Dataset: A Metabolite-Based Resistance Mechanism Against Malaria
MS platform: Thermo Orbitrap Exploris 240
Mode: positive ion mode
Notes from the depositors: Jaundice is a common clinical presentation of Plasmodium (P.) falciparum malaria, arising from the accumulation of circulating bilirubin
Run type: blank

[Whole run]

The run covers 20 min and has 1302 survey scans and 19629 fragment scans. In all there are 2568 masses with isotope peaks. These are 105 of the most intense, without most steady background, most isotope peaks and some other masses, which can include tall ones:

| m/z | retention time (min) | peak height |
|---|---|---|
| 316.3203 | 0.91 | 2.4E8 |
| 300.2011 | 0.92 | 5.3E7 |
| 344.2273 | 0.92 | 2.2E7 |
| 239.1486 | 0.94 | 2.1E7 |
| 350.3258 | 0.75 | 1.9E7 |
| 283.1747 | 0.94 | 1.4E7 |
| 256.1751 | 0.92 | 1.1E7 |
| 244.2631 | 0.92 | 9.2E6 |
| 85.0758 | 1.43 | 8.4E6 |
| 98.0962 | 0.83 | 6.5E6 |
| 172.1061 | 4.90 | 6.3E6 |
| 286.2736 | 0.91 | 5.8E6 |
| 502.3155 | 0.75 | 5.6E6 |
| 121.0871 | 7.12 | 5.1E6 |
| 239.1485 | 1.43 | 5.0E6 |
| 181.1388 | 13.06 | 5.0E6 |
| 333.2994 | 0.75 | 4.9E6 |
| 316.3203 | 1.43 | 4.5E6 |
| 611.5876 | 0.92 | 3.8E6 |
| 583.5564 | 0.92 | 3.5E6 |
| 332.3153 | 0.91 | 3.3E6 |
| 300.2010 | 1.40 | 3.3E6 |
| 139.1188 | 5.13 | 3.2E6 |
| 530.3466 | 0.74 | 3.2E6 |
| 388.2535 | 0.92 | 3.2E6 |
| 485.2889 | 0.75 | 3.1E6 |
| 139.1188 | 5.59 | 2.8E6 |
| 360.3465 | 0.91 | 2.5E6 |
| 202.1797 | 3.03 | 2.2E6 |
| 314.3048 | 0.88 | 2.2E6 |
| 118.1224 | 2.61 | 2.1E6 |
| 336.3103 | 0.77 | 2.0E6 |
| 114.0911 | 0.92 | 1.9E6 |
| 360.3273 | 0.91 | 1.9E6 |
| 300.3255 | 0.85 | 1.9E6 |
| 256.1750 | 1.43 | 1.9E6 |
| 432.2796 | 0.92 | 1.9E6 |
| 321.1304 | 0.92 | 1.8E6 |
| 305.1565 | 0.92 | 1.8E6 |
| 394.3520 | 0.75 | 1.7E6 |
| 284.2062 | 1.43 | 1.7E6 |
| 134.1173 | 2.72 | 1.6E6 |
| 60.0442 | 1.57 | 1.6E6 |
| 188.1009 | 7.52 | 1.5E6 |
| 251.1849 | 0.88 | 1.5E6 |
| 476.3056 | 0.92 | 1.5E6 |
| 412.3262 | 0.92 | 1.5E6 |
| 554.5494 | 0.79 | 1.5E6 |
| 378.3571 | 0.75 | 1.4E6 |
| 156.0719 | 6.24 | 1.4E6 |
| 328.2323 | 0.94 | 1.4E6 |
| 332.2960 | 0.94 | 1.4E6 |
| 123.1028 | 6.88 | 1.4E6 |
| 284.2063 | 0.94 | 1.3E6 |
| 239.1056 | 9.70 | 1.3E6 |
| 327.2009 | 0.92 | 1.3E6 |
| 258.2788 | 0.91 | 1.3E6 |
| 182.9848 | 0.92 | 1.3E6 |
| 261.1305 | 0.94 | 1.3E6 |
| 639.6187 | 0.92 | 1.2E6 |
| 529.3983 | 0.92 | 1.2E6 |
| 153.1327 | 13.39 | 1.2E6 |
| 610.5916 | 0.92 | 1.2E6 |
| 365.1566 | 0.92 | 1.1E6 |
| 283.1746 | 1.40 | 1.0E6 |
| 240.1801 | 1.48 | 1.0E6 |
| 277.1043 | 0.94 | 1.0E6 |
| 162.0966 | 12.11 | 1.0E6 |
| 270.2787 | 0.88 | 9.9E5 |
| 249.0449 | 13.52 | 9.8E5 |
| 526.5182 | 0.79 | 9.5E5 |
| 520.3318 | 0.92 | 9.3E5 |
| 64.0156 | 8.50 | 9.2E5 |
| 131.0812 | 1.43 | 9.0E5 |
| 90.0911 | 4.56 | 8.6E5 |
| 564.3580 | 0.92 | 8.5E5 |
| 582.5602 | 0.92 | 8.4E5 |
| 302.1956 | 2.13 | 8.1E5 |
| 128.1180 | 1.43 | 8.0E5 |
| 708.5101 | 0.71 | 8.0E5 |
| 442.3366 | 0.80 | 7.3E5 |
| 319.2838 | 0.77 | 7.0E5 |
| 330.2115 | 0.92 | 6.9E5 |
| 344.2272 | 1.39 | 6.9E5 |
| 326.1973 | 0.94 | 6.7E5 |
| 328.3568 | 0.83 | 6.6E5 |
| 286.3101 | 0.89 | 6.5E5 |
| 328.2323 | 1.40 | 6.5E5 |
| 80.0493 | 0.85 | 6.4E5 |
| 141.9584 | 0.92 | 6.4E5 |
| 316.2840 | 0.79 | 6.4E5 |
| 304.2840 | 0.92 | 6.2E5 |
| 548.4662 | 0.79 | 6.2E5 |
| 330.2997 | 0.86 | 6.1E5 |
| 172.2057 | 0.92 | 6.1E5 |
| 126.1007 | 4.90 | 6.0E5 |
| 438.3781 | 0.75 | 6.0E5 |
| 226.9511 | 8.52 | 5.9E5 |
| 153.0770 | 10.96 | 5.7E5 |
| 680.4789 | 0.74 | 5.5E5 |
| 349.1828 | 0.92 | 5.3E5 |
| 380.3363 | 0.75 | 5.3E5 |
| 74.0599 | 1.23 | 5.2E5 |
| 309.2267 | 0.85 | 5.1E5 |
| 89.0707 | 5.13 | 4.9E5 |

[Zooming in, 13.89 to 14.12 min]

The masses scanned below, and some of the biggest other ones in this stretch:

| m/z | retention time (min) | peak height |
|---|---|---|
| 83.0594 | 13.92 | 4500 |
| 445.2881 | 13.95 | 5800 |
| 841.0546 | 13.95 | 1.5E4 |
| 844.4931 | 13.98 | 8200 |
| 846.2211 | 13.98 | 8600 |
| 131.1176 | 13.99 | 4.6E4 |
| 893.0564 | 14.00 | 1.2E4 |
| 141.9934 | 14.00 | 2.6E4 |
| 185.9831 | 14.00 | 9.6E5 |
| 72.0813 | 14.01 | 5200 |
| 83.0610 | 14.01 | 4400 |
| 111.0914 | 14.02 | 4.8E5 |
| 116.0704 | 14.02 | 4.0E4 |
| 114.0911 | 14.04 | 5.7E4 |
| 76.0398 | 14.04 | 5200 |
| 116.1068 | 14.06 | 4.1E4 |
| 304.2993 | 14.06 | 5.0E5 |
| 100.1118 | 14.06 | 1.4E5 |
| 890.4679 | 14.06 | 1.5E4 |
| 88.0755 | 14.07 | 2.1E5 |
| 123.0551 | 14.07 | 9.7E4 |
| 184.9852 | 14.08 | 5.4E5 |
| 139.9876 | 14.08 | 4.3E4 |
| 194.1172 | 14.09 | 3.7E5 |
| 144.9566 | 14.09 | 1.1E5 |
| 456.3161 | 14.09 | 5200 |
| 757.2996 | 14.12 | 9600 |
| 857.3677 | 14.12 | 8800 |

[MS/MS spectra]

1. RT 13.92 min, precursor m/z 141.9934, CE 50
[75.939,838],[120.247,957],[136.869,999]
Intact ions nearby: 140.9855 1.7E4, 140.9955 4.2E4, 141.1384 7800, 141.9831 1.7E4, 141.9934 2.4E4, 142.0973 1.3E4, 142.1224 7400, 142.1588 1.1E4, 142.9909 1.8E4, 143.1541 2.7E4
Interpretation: Likely inorganic or metal-containing ion. A better scan would help confirm this. The spectrum may be mixed.

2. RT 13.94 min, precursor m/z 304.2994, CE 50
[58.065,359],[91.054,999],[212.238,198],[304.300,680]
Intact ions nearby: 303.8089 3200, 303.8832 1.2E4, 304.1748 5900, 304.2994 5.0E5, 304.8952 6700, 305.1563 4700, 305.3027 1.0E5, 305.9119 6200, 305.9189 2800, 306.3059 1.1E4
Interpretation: [M]+ of C21H38N: Benzododecinium, CCCCCCCCCCCC[N+](C)(C)Cc1ccccc1, or an isomer much like it. Likely class: Benzene and substituted derivatives.
Peak formulas, by exact mass: m/z 58.065 C3H8N+ | m/z 91.054 C7H7+ | m/z 212.238 C14H30N+ (loss of C7H8) | m/z 304.300 C21H38N+ (precursor)

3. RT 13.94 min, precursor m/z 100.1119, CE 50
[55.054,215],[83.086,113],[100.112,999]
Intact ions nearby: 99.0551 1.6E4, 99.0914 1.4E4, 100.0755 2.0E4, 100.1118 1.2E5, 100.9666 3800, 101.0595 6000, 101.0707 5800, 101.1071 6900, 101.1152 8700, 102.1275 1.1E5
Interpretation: Composition C6H14N+; not identified further.
Peak formulas, by exact mass: m/z 55.054 C4H7+ (loss of C2H7N) | m/z 83.086 C6H11+ (loss of NH3) | m/z 100.112 C6H14N+ (precursor)

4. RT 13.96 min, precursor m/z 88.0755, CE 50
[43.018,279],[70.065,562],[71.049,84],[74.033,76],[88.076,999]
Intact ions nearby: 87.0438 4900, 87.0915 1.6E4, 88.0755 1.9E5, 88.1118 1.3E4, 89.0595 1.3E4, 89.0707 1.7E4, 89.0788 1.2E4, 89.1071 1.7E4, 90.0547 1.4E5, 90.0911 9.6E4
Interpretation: C4H10NO+; most likely C4H9NO as [M+H]+. No structure assigned.
Possible structures for C4H9NO [M+H]+ (probability): 0.12 3-aminobutan-2-one, CC(=O)C(C)N | 0.03 4-iminobutan-2-ol, CC(O)CC=N | 0.85 something else
Peak formulas, by exact mass: m/z 43.018 C2H3O+ (loss of C2H7N) | m/z 70.065 C4H8N+ (loss of H2O) | m/z 71.049 C4H7O+ (loss of NH3) | m/z 88.076 C4H10NO+ (precursor)

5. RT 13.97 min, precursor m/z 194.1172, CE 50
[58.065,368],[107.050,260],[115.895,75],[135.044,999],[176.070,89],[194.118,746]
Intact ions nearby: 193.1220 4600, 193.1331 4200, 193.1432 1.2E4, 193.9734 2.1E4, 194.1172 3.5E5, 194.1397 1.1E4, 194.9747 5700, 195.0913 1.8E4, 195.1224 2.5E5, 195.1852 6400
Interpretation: Mass differences fit C3H9N to 135.044. Formula: undetermined. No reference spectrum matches.

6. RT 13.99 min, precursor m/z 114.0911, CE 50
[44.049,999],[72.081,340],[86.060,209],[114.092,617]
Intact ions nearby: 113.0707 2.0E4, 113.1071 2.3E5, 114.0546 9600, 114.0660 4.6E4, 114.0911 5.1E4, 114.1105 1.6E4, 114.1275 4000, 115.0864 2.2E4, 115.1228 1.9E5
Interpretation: C6H12NO+; most likely C6H11NO as [M+H]+. No structure assigned. The spectrum may be mixed.
Possible structures (probability): 0.07 N-acetylpyrrolidine, CC(=O)N1CCCC1 as [M+H]+ | 0.05 N-ethyl-N-(2-hydroxyethyl)acetamide, CCN(CCO)C(C)=O as [M+H-H2O]+ (in silico) | 0.03 1-(2,3-dimethylaziridin-1-yl)ethanone, CC(=O)N1C(C)C1C as [M+H]+ | 0.85 something else
Peak formulas, by exact mass: m/z 44.049 C2H6N+ (loss of C4H6O) | m/z 72.081 C4H10N+ (loss of C2H2O) | m/z 86.060 C4H8NO+ (loss of C2H4) | m/z 114.092 C6H12NO+ (precursor)

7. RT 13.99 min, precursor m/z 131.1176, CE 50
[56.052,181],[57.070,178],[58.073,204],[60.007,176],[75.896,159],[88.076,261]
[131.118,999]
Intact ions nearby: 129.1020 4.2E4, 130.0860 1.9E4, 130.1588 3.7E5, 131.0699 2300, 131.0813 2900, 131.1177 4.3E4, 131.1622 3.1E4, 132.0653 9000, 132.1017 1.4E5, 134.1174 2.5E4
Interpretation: C6H15N2O+; most likely C6H14N2O as [M+H]+. No structure assigned.

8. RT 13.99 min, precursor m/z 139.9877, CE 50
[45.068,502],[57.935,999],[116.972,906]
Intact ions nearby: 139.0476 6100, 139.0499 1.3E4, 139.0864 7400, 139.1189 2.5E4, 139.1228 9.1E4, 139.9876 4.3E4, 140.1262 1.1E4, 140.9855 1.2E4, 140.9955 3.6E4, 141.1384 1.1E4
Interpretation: Likely inorganic or metal-containing ion. A better scan would help confirm this.

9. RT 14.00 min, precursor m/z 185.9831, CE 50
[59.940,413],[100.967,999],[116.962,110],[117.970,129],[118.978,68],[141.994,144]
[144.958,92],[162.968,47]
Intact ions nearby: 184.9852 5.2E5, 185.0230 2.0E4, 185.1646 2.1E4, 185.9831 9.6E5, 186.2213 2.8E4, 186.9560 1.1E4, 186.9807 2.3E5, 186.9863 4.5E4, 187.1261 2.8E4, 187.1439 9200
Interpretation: Likely inorganic or metal-containing ion.

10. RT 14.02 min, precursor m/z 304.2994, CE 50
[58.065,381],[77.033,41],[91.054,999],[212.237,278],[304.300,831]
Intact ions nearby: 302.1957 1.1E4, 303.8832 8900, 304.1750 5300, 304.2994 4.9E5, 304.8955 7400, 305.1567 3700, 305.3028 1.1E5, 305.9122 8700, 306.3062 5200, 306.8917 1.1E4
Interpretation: [M]+ of C21H38N: Benzododecinium, CCCCCCCCCCCC[N+](C)(C)Cc1ccccc1, or an isomer much like it. Likely class: Benzene and substituted derivatives.
Peak formulas, by exact mass: m/z 58.065 C3H8N+ | m/z 91.054 C7H7+ | m/z 212.237 C14H30N+ (loss of C7H8) | m/z 304.300 C21H38N+ (precursor)

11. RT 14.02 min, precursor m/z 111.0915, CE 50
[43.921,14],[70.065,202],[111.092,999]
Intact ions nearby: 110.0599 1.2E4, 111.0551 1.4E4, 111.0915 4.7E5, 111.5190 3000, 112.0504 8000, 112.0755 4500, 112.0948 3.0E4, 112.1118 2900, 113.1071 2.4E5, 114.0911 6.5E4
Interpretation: Composition C6H11N2+; not identified further. A better scan would help confirm this.
Peak formulas, by exact mass: m/z 70.065 C4H8N+ (loss of C2H3N) | m/z 111.092 C6H11N2+ (precursor)

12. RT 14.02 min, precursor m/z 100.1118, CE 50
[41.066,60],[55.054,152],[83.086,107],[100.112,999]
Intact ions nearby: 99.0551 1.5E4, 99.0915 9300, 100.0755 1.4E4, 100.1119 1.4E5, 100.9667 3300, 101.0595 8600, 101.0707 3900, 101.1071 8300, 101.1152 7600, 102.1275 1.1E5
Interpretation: Composition C6H14N+; not identified further.
Peak formulas, by exact mass: m/z 55.054 C4H7+ (loss of C2H7N) | m/z 83.086 C6H11+ (loss of NH3) | m/z 100.112 C6H14N+ (precursor)

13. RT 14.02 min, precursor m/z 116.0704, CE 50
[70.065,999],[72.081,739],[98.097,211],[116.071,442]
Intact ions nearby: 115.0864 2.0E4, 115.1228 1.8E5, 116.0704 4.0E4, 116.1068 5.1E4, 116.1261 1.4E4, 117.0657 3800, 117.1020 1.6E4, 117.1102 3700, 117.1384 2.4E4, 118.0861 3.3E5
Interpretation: Tentatively Proline, O=C(O)C1CCCN1 (C5H9NO2, [M+H]+). The spectrum may be mixed.
Possible structures for C5H9NO2 [M+H]+ (probability): 0.52 Proline, O=C(O)C1CCCN1 | 0.03 Allylglycine, C=CCC(N)C(=O)O | 0.45 something else
Peak formulas, by exact mass: m/z 70.065 C4H8N+ (loss of CH2O2) | m/z 72.081 C4H10N+ (loss of CO2) | m/z 116.071 C5H10NO2+ (precursor)

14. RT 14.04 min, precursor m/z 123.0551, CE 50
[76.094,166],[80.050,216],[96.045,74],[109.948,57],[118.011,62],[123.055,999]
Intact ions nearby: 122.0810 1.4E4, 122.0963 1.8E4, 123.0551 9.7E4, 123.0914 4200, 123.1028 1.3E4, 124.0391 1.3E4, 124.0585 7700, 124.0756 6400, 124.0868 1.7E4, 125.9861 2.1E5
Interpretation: C6H7N2O+; most likely C6H6N2O as [M+H]+. No structure assigned.
Peak formulas, by exact mass: m/z 80.050 C5H6N+ (loss of HNCO) | m/z 96.045 C5H6NO+ (loss of HCN) | m/z 123.055 C6H7N2O+ (precursor)

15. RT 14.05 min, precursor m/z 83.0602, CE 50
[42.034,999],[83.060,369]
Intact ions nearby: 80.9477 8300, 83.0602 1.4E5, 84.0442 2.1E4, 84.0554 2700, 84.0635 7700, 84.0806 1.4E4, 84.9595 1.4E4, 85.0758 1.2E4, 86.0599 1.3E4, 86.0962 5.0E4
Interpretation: Composition C4H7N2+; not identified further.
Peak formulas, by exact mass: m/z 42.034 C2H4N+ (loss of C2H3N) | m/z 83.060 C4H7N2+ (precursor)

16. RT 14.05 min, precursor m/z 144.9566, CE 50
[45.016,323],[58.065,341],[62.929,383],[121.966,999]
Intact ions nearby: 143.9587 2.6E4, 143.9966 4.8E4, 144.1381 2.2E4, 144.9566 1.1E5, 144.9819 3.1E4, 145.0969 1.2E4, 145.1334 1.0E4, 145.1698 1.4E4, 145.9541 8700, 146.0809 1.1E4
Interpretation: Likely inorganic or metal-containing ion. A better scan would help confirm this.

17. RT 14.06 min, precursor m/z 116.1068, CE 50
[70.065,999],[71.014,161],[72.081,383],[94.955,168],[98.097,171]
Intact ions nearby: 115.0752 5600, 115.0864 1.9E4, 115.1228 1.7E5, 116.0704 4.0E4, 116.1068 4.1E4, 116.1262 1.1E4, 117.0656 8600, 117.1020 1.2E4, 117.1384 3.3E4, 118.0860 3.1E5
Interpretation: Composition C6H14NO+; not identified further.
Peak formulas, by exact mass: m/z 70.065 C4H8N+ (loss of C2H6O) | m/z 72.081 C4H10N+ (loss of C2H4O) | m/z 98.097 C6H12N+ (loss of H2O)

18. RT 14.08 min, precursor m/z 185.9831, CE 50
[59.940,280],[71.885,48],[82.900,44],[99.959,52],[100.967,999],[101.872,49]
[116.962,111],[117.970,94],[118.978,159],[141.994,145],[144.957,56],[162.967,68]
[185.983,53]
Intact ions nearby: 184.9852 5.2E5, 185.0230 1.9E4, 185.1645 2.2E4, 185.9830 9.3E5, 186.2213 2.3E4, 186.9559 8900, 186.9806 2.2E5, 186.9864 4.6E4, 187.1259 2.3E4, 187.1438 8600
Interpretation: Likely inorganic or metal-containing ion.

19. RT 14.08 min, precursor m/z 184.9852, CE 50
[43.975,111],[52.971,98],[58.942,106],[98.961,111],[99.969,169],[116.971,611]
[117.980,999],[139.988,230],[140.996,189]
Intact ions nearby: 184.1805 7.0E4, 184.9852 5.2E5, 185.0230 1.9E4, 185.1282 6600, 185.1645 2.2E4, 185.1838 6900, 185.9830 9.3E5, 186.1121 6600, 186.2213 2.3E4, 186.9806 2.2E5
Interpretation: Likely inorganic or metal-containing ion.

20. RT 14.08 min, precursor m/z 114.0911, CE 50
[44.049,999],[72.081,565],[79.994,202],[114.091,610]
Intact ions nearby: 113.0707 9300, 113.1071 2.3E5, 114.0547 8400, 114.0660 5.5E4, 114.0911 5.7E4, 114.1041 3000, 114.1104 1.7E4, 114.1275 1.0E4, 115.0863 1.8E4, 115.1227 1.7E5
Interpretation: C6H12NO+; most likely C6H11NO as [M+H]+. No structure assigned. The spectrum may be mixed.
Possible structures for C6H11NO [M+H]+ (probability): 0.09 1-(2,3-dimethylaziridin-1-yl)ethanone, CC(=O)N1C(C)C1C | 0.05 1-(2,2-dimethylaziridin-1-yl)ethanone, CC(=O)N1CC1(C)C | 0.04 N-acetylpyrrolidine, CC(=O)N1CCCC1 | 0.82 something else
Peak formulas, by exact mass: m/z 44.049 C2H6N+ (loss of C4H6O) | m/z 72.081 C4H10N+ (loss of C2H2O) | m/z 114.091 C6H12NO+ (precursor)

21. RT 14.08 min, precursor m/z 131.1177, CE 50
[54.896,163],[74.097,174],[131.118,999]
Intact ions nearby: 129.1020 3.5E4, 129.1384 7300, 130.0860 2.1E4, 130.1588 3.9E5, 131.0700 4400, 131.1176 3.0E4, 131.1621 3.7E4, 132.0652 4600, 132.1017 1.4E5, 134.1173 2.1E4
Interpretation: Composition C6H15N2O+; not identified further. A better scan would help confirm this. The spectrum may be mixed.
Peak formulas, by exact mass: m/z 74.097 C4H12N+ (loss of C2H3NO) | m/z 131.118 C6H15N2O+ (precursor)

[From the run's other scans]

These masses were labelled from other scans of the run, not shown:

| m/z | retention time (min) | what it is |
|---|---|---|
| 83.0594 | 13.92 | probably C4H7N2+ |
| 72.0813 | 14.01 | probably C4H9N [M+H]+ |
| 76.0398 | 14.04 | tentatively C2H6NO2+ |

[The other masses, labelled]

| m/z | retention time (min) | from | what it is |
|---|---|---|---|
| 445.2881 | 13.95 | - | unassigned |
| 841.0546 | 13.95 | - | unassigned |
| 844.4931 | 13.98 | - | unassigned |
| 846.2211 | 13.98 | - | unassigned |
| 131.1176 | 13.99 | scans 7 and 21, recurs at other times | probably C6H14N2O [M+H]+ (perhaps background, or a peak's tail) |
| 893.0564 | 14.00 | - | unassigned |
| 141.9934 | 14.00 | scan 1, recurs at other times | probably an inorganic or metal-containing ion (perhaps background, or a peak's tail) |
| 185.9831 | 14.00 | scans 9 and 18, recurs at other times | probably an inorganic or metal-containing ion (perhaps background, or a peak's tail) |
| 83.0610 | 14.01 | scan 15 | C4H7N2+ |
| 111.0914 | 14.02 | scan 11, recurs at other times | probably C6H11N2+ (perhaps background, or a peak's tail) |
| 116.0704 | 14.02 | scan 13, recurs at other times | tentatively Proline, C5H9NO2 [M+H]+ (the spectrum may be mixed) (perhaps background, or a peak's tail) |
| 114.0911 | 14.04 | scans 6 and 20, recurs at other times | probably C6H11NO [M+H]+ (the spectrum may be mixed) (perhaps background, or a peak's tail) |
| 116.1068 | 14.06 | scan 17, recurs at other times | C6H14NO+ (perhaps background, or a peak's tail) |
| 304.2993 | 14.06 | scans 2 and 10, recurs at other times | Benzododecinium or an isomer, C21H38N [M]+, usually a lab contaminant (perhaps background, or a peak's tail) |
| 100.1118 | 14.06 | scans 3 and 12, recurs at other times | C6H14N+ (perhaps background, or a peak's tail) |
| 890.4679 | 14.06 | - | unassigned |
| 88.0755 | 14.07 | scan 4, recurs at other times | probably C4H9NO [M+H]+ (perhaps background, or a peak's tail) |
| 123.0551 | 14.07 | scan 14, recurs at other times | probably C6H6N2O [M+H]+ (perhaps background, or a peak's tail) |
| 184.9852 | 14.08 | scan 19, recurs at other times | probably an inorganic or metal-containing ion (perhaps background, or a peak's tail) |
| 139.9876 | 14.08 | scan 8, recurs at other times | probably an inorganic or metal-containing ion (perhaps background, or a peak's tail) |
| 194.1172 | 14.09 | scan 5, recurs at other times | unassigned (perhaps background, or a peak's tail) |
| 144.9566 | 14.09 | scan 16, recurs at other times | probably an inorganic or metal-containing ion (perhaps background, or a peak's tail) |
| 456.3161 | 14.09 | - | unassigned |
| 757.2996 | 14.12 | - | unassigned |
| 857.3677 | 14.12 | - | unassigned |